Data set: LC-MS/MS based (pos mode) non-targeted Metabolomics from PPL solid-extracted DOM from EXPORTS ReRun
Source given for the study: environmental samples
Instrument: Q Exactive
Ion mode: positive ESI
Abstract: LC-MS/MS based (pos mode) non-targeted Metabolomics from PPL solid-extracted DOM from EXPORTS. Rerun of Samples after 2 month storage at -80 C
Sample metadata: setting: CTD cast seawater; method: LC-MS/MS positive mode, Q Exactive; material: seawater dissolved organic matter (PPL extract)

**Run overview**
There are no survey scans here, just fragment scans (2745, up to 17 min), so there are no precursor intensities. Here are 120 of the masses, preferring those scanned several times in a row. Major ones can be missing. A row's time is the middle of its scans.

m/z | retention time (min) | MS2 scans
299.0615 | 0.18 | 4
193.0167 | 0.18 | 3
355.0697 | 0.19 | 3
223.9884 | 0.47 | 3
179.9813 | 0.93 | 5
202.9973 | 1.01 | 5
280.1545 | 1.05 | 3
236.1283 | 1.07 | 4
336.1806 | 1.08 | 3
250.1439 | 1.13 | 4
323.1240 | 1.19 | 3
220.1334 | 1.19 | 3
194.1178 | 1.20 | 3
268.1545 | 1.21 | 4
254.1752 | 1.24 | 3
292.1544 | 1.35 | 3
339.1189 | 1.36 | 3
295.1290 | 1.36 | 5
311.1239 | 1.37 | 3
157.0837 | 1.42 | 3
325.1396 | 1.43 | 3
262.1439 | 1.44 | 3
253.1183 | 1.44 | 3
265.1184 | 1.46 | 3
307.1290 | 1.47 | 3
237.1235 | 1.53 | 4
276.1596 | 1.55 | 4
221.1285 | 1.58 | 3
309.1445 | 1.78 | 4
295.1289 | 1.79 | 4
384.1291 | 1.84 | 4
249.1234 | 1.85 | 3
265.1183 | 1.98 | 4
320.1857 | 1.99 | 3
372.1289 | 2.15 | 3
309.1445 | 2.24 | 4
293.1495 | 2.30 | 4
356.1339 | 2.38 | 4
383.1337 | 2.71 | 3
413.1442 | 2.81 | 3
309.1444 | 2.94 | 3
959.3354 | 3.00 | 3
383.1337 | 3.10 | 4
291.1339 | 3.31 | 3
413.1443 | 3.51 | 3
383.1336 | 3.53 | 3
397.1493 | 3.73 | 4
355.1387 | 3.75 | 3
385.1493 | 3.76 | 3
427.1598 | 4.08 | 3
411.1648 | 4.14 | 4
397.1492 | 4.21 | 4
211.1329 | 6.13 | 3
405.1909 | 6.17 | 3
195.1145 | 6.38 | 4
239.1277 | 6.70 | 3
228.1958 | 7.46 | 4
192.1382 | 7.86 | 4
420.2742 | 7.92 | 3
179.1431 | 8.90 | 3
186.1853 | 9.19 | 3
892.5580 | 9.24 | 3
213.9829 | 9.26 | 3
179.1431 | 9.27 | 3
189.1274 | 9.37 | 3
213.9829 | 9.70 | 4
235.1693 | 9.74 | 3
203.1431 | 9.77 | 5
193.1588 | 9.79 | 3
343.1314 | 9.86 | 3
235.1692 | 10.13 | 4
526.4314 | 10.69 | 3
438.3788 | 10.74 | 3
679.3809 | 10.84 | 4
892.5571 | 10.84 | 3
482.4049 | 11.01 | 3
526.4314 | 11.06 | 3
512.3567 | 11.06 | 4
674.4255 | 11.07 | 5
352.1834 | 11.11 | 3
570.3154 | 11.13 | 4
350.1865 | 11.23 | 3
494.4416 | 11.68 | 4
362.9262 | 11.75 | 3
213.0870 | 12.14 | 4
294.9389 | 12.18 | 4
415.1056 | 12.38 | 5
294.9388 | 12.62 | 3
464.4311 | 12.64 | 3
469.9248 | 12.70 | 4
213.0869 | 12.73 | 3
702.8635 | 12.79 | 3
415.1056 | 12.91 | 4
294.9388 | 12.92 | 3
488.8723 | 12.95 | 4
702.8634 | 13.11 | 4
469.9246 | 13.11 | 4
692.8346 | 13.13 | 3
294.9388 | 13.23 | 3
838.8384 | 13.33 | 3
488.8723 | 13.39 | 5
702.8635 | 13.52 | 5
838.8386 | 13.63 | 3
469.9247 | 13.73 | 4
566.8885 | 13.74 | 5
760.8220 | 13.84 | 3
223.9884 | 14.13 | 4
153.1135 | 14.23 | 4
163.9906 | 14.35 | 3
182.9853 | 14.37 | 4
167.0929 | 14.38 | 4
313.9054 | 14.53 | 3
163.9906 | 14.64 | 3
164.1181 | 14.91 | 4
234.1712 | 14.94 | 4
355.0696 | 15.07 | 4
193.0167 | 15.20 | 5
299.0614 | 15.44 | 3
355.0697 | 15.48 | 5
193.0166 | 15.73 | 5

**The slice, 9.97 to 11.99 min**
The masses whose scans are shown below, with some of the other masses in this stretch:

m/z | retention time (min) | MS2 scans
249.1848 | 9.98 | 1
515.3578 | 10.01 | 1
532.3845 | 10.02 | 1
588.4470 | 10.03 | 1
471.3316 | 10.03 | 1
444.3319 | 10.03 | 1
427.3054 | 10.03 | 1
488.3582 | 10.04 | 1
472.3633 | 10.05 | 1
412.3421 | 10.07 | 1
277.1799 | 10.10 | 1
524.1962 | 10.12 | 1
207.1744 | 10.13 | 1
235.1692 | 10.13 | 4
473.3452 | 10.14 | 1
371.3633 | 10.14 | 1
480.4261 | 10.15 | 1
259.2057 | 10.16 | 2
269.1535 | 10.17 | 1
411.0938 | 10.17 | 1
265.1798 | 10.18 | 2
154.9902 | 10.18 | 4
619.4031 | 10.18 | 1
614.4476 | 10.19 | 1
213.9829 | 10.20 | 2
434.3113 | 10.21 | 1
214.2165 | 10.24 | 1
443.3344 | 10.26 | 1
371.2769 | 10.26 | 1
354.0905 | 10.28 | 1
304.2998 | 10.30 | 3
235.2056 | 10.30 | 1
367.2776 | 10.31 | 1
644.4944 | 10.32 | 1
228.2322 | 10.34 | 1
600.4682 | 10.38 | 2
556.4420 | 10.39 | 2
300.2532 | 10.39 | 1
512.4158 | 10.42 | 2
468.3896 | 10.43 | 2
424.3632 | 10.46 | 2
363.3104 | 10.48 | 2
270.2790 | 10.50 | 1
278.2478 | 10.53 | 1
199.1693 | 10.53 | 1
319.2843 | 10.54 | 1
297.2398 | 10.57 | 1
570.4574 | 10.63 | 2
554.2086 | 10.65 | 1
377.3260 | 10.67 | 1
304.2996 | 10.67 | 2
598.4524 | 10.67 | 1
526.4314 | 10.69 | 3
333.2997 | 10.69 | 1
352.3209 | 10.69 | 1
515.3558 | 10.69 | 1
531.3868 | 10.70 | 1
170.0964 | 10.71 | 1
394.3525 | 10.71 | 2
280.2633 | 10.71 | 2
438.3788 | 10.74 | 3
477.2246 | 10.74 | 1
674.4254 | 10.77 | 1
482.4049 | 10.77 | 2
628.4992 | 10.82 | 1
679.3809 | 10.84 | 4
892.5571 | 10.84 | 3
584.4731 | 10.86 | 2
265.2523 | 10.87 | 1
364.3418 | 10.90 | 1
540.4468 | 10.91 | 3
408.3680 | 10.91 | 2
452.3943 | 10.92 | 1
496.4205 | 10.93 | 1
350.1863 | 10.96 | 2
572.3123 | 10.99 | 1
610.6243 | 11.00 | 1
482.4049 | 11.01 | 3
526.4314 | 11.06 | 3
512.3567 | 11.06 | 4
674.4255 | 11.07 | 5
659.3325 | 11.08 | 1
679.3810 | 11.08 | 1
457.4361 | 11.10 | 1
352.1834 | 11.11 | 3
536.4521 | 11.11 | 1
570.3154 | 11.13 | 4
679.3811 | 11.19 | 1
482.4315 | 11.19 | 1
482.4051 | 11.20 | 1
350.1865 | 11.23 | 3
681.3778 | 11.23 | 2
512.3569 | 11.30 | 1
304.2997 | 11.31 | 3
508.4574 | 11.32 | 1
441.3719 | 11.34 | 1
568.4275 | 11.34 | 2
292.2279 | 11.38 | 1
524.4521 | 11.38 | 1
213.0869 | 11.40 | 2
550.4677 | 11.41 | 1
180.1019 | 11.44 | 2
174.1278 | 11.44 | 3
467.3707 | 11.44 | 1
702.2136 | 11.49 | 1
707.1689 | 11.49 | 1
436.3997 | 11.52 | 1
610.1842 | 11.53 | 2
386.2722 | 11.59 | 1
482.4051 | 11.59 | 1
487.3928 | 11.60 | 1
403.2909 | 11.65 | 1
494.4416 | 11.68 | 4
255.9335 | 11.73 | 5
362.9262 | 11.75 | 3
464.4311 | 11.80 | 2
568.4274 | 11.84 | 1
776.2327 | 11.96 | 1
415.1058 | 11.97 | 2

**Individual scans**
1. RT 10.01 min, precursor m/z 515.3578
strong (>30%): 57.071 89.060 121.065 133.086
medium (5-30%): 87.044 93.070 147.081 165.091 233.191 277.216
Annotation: Likely CC(C)(C)CC(C)(C)c1ccc(OCCOCCOCCOCCOCCOCCOCCO)cc1 (C28H50O8, [M+H]+). Confidence 0.72.
Peaks:
- 277.216 = C18H29O2+
- 233.191 = C16H25O+
- 165.091 = C10H13O2+
- 147.081 = C10H11O+
- 121.065 = C8H9O+
- 93.070 = C7H9+
- 87.044 = C4H7O2+
- 57.071 = C4H9+
Possible structures for C28H50O8 [M+H]+ (probability):
- CC(C)(C)CC(C)(C)c1ccc(OCCOCCOCCOCCOCCOCCOCCO)cc1 (72%)
- none of these (28%)

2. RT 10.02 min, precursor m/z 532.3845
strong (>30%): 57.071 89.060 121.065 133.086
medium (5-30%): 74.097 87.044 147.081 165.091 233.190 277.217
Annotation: Elutes with scan 1, and the two masses fit one molecule, C28H50O8, as [M+H]+ there and [M+NH4]+ here. Likely CC(C)(C)CC(C)(C)c1ccc(OCCOCCOCCOCCOCCOCCOCCO)cc1 (C28H50O8, [M+NH4]+). Confidence 0.78.
Peaks:
- 277.217 = C18H29O2+
- 233.190 = C16H25O+
- 165.091 = C10H13O2+
- 147.081 = C10H11O+
- 121.065 = C8H9O+
- 87.044 = C4H7O2+
- 57.071 = C4H9+
Possible structures for C28H50O8 [M+NH4]+ (probability):
- CC(C)(C)CC(C)(C)c1ccc(OCCOCCOCCOCCOCCOCCOCCO)cc1 (78%)
- none of these (22%)

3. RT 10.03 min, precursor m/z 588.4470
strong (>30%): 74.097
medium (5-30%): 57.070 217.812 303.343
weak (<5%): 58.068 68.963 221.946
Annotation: By mass alone: 74.097 C4H12N+, 57.070 C4H9+. Formula candidates: C32H62NO8+ 0.47.

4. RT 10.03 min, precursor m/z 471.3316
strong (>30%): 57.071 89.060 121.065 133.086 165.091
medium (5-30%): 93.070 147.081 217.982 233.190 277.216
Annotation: Likely CC(C)(C)CC(C)(C)c1ccc(OCCOCCOCCOCCOCCOCCO)cc1 (C26H46O7, [M+H]+). Confidence 0.77. Likely class: Benzene and substituted derivatives.
Peaks:
- 277.216 = C18H29O2+
- 233.190 = C16H25O+
- 165.091 = C10H13O2+
- 147.081 = C10H11O+
- 121.065 = C8H9O+
- 93.070 = C7H9+
- 57.071 = C4H9+
Possible structures for C26H46O7 [M+H]+ (probability):
- CC(C)(C)CC(C)(C)c1ccc(OCCOCCOCCOCCOCCOCCO)cc1 (77%)
- none of these (23%)

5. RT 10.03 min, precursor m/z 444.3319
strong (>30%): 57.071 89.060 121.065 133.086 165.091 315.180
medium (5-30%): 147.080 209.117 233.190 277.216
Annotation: Likely CC(C)(C)CC(C)(C)c1ccc(OCCOCCOCCOCCOCCO)cc1 (C24H42O6, [M+NH4]+). Confidence 0.77.
Peaks:
- 315.180 = C16H27O6+
- 233.190 = C16H25O+
- 209.117 = C12H17O3+
- 165.091 = C10H13O2+
- 147.080 = C10H11O+
- 121.065 = C8H9O+
- 57.071 = C4H9+
Possible structures for C24H42O6 [M+NH4]+ (probability):
- CC(C)(C)CC(C)(C)c1ccc(OCCOCCOCCOCCOCCO)cc1 (77%)
- none of these (23%)

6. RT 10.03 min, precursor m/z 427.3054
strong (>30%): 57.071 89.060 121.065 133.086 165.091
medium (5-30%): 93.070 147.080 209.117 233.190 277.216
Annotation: Elutes with scan 5, and together they fit one molecule, C24H42O6, as [M+NH4]+ there and [M+H]+ here. Tentatively CC(C)(C)CC(C)(C)c1ccc(OCCOCCOCCOCCOCCO)cc1 (C24H42O6, [M+H]+). Confidence 0.69.
Peaks:
- 233.190 = C16H25O+
- 209.117 = C12H17O3+
- 165.091 = C10H13O2+
- 147.080 = C10H11O+
- 121.065 = C8H9O+
- 93.070 = C7H9+
- 57.071 = C4H9+
Possible structures for C24H42O6 [M+H]+ (probability):
- CC(C)(C)CC(C)(C)c1ccc(OCCOCCOCCOCCOCCO)cc1 (69%)
- none of these (31%)

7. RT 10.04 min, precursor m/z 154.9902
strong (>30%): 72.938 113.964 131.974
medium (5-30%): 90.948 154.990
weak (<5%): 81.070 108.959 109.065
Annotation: Likely inorganic or metal-containing ion. Confidence 0.80.

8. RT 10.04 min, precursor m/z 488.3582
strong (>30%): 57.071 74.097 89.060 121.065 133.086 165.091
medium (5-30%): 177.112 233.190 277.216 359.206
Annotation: Comes out with scan 4, and together they fit one molecule, C26H46O7, as [M+H]+ there and [M+NH4]+ here. The ion is then C26H50NO7+.
Peaks:
- 359.206 = C18H31O7+
- 233.190 = C16H25O+
- 165.091 = C10H13O2+
- 121.065 = C8H9O+
- 57.071 = C4H9+

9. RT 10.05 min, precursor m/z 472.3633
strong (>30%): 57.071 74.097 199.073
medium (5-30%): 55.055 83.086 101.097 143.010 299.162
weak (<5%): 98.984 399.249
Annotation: By mass alone: 101.097 C6H13O+, 83.086 C6H11+, 74.097 C4H12N+.

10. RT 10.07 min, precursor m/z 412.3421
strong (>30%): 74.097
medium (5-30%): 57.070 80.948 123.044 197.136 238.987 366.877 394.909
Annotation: Ion formula C24H46NO4+; adduct and structure open. Confidence 0.97.
Peaks:
- 123.044 = C7H7O2+
- 74.097 = C4H12N+
- 57.070 = C4H9+

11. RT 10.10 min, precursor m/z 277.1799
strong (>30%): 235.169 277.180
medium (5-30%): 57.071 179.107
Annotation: [M+H]+ of C17H24O3; a weak lead is (2,6-ditert-butyl-4-formylphenyl) acetate, CC(=O)Oc1c(C(C)(C)C)cc(C=O)cc1C(C)(C)C or something close to it. Confidence 0.50.
Peaks:
- 277.180 = C17H25O3+ precursor
- 235.169 = C15H23O2+ loss of C2H2O
- 179.107 = C11H15O2+ loss of C6H10O
- 57.071 = C4H9+
Possible structures for C17H24O3 [M+H]+ (probability):
- (2,6-ditert-butyl-4-formylphenyl) acetate, CC(=O)Oc1c(C(C)(C)C)cc(C=O)cc1C(C)(C)C (38%)
- (2,4-ditert-butyl-6-formylphenyl) acetate, CC(=O)Oc1c(C=O)cc(C(C)(C)C)cc1C(C)(C)C (5%)
- (3,6-ditert-butyl-2-formylphenyl) acetate, CC(=O)Oc1c(C(C)(C)C)ccc(C(C)(C)C)c1C=O (3%)
- CC(=O)OC=C1C=C(C(C)(C)C)C(=O)C(C(C)(C)C)=C1 (3%)
- none of these (51%)

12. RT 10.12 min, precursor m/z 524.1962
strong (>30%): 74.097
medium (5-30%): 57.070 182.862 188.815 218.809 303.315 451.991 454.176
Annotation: By mass alone: 74.097 C4H12N+, 57.070 C4H9+.

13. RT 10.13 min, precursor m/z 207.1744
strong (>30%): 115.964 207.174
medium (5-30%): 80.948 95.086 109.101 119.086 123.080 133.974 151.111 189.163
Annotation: Ion C14H23O+, likely [M+H]+ of C14H22O; structure open. Confidence 0.73.
Peaks:
- 207.174 = C14H23O+ precursor
- 189.163 = C14H21+ loss of H2O
- 123.080 = C8H11O+ loss of C6H12
- 119.086 = C9H11+ loss of C5H12O
- 109.101 = C8H13+ loss of C6H10O
- 95.086 = C7H11+

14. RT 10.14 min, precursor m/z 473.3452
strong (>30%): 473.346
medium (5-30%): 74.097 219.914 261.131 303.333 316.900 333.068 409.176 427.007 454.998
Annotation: Ion formula probably C24H50NaO7+. This ion alone may not settle the call.

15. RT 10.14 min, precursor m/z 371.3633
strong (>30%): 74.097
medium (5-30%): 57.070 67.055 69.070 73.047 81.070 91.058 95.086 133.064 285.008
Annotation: Ion formula probably C22H47N2O2+. Confidence 0.86.
Peaks:
- 95.086 = C7H11+
- 81.070 = C6H9+
- 74.097 = C4H12N+
- 69.070 = C5H9+
- 67.055 = C5H7+
- 57.070 = C4H9+

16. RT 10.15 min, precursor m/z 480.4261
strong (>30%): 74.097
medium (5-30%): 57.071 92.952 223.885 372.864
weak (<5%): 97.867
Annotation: Ion formula probably C26H58NO6+. This scan alone may not settle the call. Confidence 0.85.
Peaks:
- 57.071 = C4H9+

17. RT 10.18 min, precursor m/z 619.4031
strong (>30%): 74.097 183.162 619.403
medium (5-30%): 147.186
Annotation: Ion formula C30H60NaO11+; adduct and structure open. This ion alone may not settle the call. Much of the strong signal is not assigned to this ion.

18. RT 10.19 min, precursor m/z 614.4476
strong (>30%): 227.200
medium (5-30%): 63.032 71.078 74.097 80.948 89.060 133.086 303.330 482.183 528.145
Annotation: Ion formula C30H64NO11+; adduct and structure open. Confidence 1.00. Likely class: Fatty Acyls.
Peaks:
- 227.200 = C14H27O2+
- 133.086 = C6H13O3+
- 89.060 = C4H9O2+

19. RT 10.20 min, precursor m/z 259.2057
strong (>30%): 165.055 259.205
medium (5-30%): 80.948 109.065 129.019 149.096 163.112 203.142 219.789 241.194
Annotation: Ion formula probably C18H27O+. Much of the strong signal is not assigned to this ion.

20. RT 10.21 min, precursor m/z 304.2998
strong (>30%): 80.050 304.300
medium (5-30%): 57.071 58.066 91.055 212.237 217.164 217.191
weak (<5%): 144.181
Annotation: [M]+ of C21H38N; a weak lead is Benzododecinium, CCCCCCCCCCCC[N+](C)(C)Cc1ccccc1 or something close to it. Confidence 0.69.
Peaks:
- 304.300 = C21H38N+ precursor
- 212.237 = C14H30N+ loss of C7H8
- 91.055 = C7H7+
- 80.050 = C5H6N+
- 58.066 = C3H8N+
- 57.071 = C4H9+

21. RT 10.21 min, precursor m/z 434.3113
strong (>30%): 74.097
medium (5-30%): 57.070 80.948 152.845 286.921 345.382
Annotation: Ion C22H44NO7+, likely [M+H]+ of C22H43NO7; structure open. Confidence 0.82.
Peaks:
- 74.097 = C4H12N+
- 57.070 = C4H9+
Possible structures for C22H40O7 [M+NH4]+ (probability):
- Agaric Acid, CCCCCCCCCCCCCCCCC(C(=O)O)C(O)(CC(=O)O)C(=O)O (13%)
- none of these (87%)

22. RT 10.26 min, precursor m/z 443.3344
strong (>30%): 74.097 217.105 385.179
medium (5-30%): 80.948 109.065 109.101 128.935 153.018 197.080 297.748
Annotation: By mass alone: 109.065 C7H9O+, 74.097 C4H12N+.

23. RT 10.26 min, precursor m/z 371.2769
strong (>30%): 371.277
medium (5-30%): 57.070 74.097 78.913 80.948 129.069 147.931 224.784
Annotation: Ion formula C19H40NaO5+; adduct and structure open. This ion alone may not settle the call.

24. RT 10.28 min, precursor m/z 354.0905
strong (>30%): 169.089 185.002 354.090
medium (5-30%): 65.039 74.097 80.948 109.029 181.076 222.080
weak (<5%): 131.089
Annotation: [M+H]+ of C18H15N3O3S; a weak lead is 3-[(4-anilinophenyl)diazenyl]benzene-1-sulfonic acid, O=S(=O)(O)c1cccc(N=Nc2ccc(Nc3ccccc3)cc2)c1 or something close to it. Confidence 0.50.
Peaks:
- 354.090 = C18H16N3O3S+ precursor
- 185.002 = C6H5N2O3S+
- 181.076 = C12H9N2+
- 169.089 = C12H11N+•
- 109.029 = C6H5O2+
- 65.039 = C5H5+
Possible structures for C18H15N3O3S [M+H]+ (probability):
- 3-[(4-anilinophenyl)diazenyl]benzene-1-sulfonic acid, O=S(=O)(O)c1cccc(N=Nc2ccc(Nc3ccccc3)cc2)c1 (34%)
- 4-[(4-anilinophenyl)diazenyl]benzenesulfonic acid, O=S(=O)(O)c1ccc(N=Nc2ccc(Nc3ccccc3)cc2)cc1 (34%)
- none of these (32%)

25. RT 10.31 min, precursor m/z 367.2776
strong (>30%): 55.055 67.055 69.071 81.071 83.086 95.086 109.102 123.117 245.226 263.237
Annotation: Formula candidates: C21H39N2OS+ 0.77. If right, neutral C21H38N2OS, [M+H]+. Assuming C21H39N2OS+: peaks explained: 263.237 C18H31O+, 245.226 C18H29+, 123.117 C9H15+, 109.102 C8H13+, 95.086 C7H11+, 83.086 C6H11+, 81.071 C6H9+, 69.071 C5H9+, 67.055 C5H7+, 55.055 C4H7+.

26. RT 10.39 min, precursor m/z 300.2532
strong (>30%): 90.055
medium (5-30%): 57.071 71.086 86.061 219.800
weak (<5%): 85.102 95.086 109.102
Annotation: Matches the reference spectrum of Ala-C14:0. Formula C17H33NO3, ion [M+H]+, structure CCCCCCCCCCCCCC(=O)NC(C)C(=O)O. Chain isomers are possible.
Peaks:
- 109.102 = C8H13+
- 95.086 = C7H11+
- 90.055 = C3H8NO2+
- 85.102 = C6H13+
- 71.086 = C5H11+
- 57.071 = C4H9+

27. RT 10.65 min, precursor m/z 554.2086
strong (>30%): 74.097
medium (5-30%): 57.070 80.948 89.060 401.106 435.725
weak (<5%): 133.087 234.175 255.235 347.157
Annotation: Ion formula C35H33KNO3+; adduct and structure open. This ion alone may not settle the call. Confidence 0.93.
Peaks:
- 74.097 = C4H12N+
- 57.070 = C4H9+

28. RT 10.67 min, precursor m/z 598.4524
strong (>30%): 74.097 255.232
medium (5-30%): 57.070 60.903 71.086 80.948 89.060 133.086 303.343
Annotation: Ion formula C30H64NO10+; adduct and structure open. Confidence 0.98.
Peaks:
- 255.232 = C16H31O2+
- 133.086 = C6H13O3+
- 89.060 = C4H9O2+
- 71.086 = C5H11+
- 57.070 = C4H9+

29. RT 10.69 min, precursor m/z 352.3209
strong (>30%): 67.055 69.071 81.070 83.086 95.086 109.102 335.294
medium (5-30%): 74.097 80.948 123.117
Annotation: Ion formula C22H42NO2+; adduct and structure open. Confidence 1.00.
Peaks:
- 123.117 = C9H15+
- 109.102 = C8H13+
- 95.086 = C7H11+
- 83.086 = C6H11+
- 81.070 = C6H9+
- 69.071 = C5H9+
- 67.055 = C5H7+

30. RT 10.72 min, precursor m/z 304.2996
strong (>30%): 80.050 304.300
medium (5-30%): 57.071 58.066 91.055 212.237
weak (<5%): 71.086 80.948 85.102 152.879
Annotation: Ion formula C21H38N+; adduct and structure open. Confidence 1.00.
Peaks:
- 304.300 = C21H38N+ precursor
- 212.237 = C14H30N+ loss of C7H8
- 91.055 = C7H7+
- 85.102 = C6H13+
- 80.050 = C5H6N+
- 71.086 = C5H11+
- 58.066 = C3H8N+
- 57.071 = C4H9+

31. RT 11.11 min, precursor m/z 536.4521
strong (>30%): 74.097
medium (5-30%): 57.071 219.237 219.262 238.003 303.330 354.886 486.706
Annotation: Ion formula C29H62NO7+; adduct and structure open. This ion alone may not settle the call. Confidence 0.94.
Peaks:
- 74.097 = C4H12N+
- 57.071 = C4H9+

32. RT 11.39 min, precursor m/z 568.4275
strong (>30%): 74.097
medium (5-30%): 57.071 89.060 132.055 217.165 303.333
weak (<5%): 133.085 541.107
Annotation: By mass alone: 89.060 C4H9O2+, 74.097 C4H12N+.

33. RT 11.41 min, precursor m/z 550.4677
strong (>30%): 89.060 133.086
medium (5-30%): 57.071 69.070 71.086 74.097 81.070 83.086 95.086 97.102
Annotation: [M+NH4]+ of C30H60O7; a weak lead is CCCCCCCCC=CCCCCCCCCOCCOCCOCCOCCOCCOCCO or something close to it. Confidence 0.63.
Peaks:
- 97.102 = C7H13+
- 95.086 = C7H11+
- 83.086 = C6H11+
- 81.070 = C6H9+
- 71.086 = C5H11+
- 69.070 = C5H9+
- 57.071 = C4H9+

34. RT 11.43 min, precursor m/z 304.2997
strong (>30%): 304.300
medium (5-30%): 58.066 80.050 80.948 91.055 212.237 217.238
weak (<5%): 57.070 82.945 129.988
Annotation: [M]+ of C21H38N; probably Benzododecinium, CCCCCCCCCCCC[N+](C)(C)Cc1ccccc1 or a near isomer. Confidence 0.70.
Peaks:
- 304.300 = C21H38N+ precursor
- 212.237 = C14H30N+ loss of C7H8
- 91.055 = C7H7+
- 80.050 = C5H6N+
- 58.066 = C3H8N+
- 57.070 = C4H9+

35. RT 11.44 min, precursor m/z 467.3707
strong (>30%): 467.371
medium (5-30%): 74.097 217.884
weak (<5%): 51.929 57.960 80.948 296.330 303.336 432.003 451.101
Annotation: Ion formula C26H52NaO5+; adduct and structure open. This ion alone may not settle the call.

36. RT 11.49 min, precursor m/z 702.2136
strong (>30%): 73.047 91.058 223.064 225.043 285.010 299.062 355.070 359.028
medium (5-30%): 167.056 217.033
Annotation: Likely siloxane background ion. Confidence 0.95.

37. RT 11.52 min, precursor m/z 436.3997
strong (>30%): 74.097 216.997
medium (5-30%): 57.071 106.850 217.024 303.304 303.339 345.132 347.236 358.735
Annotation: Ion formula C24H54NO5+; adduct and structure open. This scan alone may not settle the call. Confidence 0.97.
Peaks:
- 303.304 = C22H39+
- 57.071 = C4H9+

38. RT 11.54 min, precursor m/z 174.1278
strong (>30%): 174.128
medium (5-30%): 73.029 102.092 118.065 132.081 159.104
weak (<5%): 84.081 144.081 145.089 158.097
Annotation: Likely 2,2,4-Trimethyl-1,2-dihydroquinoline, CC1=CC(C)(C)Nc2ccccc21 (C12H15N, [M+H]+). Confidence 0.76. Likely class: Quinolines and derivatives.
Peaks:
- 174.128 = C12H16N+ precursor
- 159.104 = C11H13N+•
- 158.097 = C11H12N+ loss of CH4
- 145.089 = C10H11N+•
- 144.081 = C10H10N+ loss of C2H6
- 132.081 = C9H10N+ loss of C3H6
- 118.065 = C8H8N+ loss of C4H8
- 84.081 = C5H10N+ loss of C7H6
Possible structures for C12H15N [M+H]+ (probability):
- 2,2,4-Trimethyl-1,2-dihydroquinoline, CC1=CC(C)(C)Nc2ccccc21 (76%)
- none of these (24%)

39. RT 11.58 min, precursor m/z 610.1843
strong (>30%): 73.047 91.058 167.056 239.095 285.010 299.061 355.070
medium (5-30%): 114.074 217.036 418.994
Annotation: Likely siloxane background ion. Confidence 0.95.

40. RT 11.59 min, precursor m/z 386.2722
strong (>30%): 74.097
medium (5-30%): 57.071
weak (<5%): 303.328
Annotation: Formula candidates: C21H40NO3S+ 0.56. If right, neutral C21H39NO3S, [M+H]+. Assuming C21H40NO3S+: fragment formulas: 74.097 C4H12N+, 57.071 C4H9+.

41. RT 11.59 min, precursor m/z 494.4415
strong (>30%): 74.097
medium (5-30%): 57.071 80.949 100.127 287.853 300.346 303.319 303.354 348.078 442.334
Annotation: Ion formula probably C27H60NO6+. This ion alone may not settle the call. Confidence 0.68.
Peaks:
- 74.097 = C4H12N+
- 57.071 = C4H9+

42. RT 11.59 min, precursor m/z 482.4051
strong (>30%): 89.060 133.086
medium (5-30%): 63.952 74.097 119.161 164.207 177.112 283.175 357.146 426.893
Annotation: Ion C25H56NO7+, likely [M+NH4]+ of C25H52O7; structure open. Confidence 0.90. Likely class: Organooxygen compounds.
Possible structures for C25H52O7 [M+NH4]+ (probability):
- CCCCCCCCCCCCCOCCOCCOCCOCCOCCOCCO (28%)
- CCCCCCCCCCCC(C)OCCOCCOCCOCCOCCOCCO (in silico) (6%)
- none of these (66%)

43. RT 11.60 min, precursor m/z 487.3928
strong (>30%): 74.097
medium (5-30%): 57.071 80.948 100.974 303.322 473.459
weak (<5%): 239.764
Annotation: By mass alone: 74.097 C4H12N+. Formula candidates: C27H55N2O3S+ 0.12.

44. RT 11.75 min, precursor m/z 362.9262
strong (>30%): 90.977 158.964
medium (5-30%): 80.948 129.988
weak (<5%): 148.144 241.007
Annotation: Likely salt cluster ion. Confidence 0.80.

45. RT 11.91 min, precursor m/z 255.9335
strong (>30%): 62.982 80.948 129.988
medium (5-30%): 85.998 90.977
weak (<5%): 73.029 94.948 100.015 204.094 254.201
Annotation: Likely inorganic or metal-containing ion. Confidence 0.80.

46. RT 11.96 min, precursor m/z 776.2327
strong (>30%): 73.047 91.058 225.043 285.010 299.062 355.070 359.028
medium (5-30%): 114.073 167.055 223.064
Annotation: Likely siloxane background ion. Confidence 0.95.

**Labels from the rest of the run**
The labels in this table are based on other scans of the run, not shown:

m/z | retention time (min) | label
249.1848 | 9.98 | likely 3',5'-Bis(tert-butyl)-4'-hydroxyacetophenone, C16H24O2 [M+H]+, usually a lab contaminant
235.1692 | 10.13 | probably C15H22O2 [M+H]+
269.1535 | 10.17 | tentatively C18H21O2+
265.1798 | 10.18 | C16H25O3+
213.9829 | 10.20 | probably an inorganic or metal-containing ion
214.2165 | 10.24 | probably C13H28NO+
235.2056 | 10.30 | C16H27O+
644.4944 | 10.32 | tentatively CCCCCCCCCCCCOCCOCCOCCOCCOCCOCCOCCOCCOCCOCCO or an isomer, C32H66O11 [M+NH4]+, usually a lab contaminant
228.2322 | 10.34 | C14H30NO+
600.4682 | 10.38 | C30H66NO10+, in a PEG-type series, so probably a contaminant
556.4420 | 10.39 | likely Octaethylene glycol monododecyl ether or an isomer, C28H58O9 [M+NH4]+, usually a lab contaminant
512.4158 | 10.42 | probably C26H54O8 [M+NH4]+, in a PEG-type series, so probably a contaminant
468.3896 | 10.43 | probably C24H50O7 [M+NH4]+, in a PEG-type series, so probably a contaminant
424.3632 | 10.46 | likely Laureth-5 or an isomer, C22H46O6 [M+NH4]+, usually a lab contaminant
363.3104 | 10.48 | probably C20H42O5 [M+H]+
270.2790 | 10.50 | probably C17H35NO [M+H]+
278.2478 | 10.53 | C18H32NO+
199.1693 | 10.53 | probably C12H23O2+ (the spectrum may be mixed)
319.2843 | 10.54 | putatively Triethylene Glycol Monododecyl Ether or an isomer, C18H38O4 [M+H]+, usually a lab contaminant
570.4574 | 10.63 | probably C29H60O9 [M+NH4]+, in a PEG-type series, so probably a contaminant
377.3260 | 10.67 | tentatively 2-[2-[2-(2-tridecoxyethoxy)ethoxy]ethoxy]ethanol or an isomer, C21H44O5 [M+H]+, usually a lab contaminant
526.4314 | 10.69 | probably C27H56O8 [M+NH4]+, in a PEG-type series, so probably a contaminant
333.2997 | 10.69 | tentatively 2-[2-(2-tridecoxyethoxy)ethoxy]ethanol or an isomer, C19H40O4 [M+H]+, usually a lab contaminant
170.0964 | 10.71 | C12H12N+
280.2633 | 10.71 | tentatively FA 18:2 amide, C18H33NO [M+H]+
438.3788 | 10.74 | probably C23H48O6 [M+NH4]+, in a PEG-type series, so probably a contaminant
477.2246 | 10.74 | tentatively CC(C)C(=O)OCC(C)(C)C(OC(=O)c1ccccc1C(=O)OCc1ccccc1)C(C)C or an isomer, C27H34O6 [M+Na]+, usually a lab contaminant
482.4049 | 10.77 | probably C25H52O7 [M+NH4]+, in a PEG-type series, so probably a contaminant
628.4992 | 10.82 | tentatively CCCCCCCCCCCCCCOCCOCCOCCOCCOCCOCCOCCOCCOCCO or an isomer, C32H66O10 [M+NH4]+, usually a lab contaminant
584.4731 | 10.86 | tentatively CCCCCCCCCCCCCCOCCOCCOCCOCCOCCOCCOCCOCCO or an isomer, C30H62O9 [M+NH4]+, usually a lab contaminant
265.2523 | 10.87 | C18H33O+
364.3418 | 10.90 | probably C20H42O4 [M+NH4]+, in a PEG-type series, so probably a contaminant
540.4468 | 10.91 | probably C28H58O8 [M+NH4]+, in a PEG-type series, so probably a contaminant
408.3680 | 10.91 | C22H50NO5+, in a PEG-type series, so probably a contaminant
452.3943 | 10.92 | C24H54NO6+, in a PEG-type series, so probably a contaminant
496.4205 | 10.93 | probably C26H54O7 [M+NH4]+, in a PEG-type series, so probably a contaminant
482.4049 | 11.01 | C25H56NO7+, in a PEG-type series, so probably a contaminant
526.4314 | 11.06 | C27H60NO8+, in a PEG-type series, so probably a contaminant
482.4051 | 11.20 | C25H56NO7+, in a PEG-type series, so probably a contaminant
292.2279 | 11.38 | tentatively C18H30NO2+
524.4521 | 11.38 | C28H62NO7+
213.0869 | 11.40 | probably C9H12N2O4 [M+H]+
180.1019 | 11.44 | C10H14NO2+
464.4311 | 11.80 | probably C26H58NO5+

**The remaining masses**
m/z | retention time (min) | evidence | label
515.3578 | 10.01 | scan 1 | likely CC(C)(C)CC(C)(C)c1ccc(OCCOCCOCCOCCOCCOCCOCCO)cc1, C28H50O8 [M+H]+, usually a lab contaminant
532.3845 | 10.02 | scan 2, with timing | probably [M+NH4]+ of the molecule that gives 515.3578 (C28H50O8), usually a lab contaminant
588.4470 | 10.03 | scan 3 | unknown
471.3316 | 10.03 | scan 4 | likely CC(C)(C)CC(C)(C)c1ccc(OCCOCCOCCOCCOCCOCCO)cc1, C26H46O7 [M+H]+, usually a lab contaminant
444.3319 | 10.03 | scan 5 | likely CC(C)(C)CC(C)(C)c1ccc(OCCOCCOCCOCCOCCO)cc1, C24H42O6 [M+NH4]+, usually a lab contaminant
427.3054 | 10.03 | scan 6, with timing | probably [M+H]+ of the molecule that gives 444.3319 (likely CC(C)(C)CC(C)(C)c1ccc(OCCOCCOCCOCCOCCO)cc1), usually a lab contaminant
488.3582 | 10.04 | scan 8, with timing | probably [M+NH4]+ of the molecule that gives 471.3316 (C26H46O7), usually a lab contaminant
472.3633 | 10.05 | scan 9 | unknown
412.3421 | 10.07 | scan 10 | C24H46NO4+
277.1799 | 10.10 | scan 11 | tentatively (2,6-ditert-butyl-4-formylphenyl) acetate or an isomer, C17H24O3 [M+H]+, usually a lab contaminant
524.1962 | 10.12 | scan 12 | unknown
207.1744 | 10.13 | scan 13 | probably C14H22O [M+H]+
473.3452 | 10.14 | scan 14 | tentatively C24H50NaO7+
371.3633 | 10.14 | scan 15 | tentatively C22H47N2O2+
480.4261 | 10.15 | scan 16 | tentatively C26H58NO6+
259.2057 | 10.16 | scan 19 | tentatively C18H27O+ (the spectrum may be mixed)
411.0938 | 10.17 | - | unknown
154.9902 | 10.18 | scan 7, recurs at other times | probably an inorganic or metal-containing ion (perhaps background, or a peak's tail)
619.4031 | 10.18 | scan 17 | probably C30H60NaO11+ (the spectrum may be mixed)
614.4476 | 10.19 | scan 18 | C30H64NO11+
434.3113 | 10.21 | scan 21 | probably C22H43NO7 [M+H]+
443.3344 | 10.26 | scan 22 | unknown
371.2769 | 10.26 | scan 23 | probably C19H40NaO5+
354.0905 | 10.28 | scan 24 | tentatively 3-[(4-anilinophenyl)diazenyl]benzene-1-sulfonic acid or an isomer, C18H15N3O3S [M+H]+, usually a lab contaminant
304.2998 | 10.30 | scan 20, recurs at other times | tentatively Benzododecinium or an isomer, C21H38N [M]+, usually a lab contaminant (perhaps background, or a peak's tail)
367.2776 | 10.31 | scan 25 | unknown
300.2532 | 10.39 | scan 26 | putatively Ala-C14:0 or an isomer, C17H33NO3 [M+H]+
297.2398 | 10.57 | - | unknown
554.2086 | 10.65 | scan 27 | probably C35H33KNO3+
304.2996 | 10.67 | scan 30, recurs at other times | C21H38N+ (perhaps background, or a peak's tail)
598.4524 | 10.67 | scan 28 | C30H64NO10+
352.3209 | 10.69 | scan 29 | C22H42NO2+
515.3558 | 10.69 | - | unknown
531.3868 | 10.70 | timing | probably [M+Na]+ of the molecule that gives 526.4314 (C27H56O8), in a PEG-type series, so probably a contaminant
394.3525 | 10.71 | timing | probably [M+NH4]+ of the molecule that gives 377.3260 (C21H44O5), usually a lab contaminant
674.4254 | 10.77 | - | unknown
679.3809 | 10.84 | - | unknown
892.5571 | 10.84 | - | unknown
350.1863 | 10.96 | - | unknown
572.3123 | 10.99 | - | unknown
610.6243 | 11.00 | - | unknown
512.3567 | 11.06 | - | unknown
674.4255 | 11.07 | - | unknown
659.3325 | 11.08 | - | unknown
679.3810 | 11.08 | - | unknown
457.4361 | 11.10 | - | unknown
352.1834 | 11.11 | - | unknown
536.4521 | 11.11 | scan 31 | probably C29H62NO7+
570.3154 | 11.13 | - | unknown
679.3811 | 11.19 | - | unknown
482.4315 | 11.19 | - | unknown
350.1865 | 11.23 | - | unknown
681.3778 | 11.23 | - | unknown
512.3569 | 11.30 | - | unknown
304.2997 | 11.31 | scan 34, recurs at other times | likely Benzododecinium or an isomer, C21H38N [M]+, usually a lab contaminant (perhaps background, or a peak's tail)
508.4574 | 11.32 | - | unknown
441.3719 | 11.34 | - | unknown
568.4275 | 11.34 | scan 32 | unknown
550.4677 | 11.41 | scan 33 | tentatively CCCCCCCCC=CCCCCCCCCOCCOCCOCCOCCOCCOCCO or an isomer, C30H60O7 [M+NH4]+, usually a lab contaminant
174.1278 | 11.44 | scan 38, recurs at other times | likely 2,2,4-Trimethyl-1,2-dihydroquinoline, C12H15N [M+H]+, usually a lab contaminant (perhaps background, or a peak's tail)
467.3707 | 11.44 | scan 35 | probably C26H52NaO5+
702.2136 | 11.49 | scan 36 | probably a siloxane background ion
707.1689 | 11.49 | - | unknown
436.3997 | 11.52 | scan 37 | probably C24H54NO5+
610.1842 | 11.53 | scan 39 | probably a siloxane background ion
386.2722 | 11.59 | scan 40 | unknown
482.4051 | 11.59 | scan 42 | probably C25H52O7 [M+NH4]+, in a PEG-type series, so probably a contaminant
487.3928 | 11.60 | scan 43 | unknown
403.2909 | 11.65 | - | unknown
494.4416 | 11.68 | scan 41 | tentatively C27H60NO6+
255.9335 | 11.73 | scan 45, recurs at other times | probably an inorganic or metal-containing ion (perhaps background, or a peak's tail)
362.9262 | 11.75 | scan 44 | probably a salt cluster ion
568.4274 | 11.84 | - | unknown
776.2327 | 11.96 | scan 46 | probably a siloxane background ion
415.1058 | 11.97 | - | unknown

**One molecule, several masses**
- At 10.01 min, 2 masses probably come from one molecule, likely CC(C)(C)CC(C)(C)c1ccc(OCCOCCOCCOCCOCCOCCOCCO)cc1 (C28H50O8), usually a lab contaminant: 515.3578 [M+H]+ and 532.3845 [M+NH4]+.
- At 10.03 min, 2 masses probably come from one molecule, likely CC(C)(C)CC(C)(C)c1ccc(OCCOCCOCCOCCOCCOCCO)cc1 (C26H46O7), usually a lab contaminant: 471.3316 [M+H]+ and 488.3582 [M+NH4]+.
- At 10.03 min, 2 masses probably come from one molecule, likely CC(C)(C)CC(C)(C)c1ccc(OCCOCCOCCOCCOCCO)cc1 (C24H42O6), usually a lab contaminant: 444.3319 [M+NH4]+ and 427.3054 [M+H]+.
- At 10.67 min, 2 masses probably come from one molecule, tentatively 2-[2-[2-(2-tridecoxyethoxy)ethoxy]ethoxy]ethanol or an isomer (C21H44O5), usually a lab contaminant: 377.3260 [M+H]+ and 394.3525 [M+NH4]+.
- At 10.69 min, 2 masses probably come from one molecule, C27H56O8, in a PEG-type series, so probably a contaminant: 526.4314 [M+NH4]+ and 531.3868 [M+Na]+.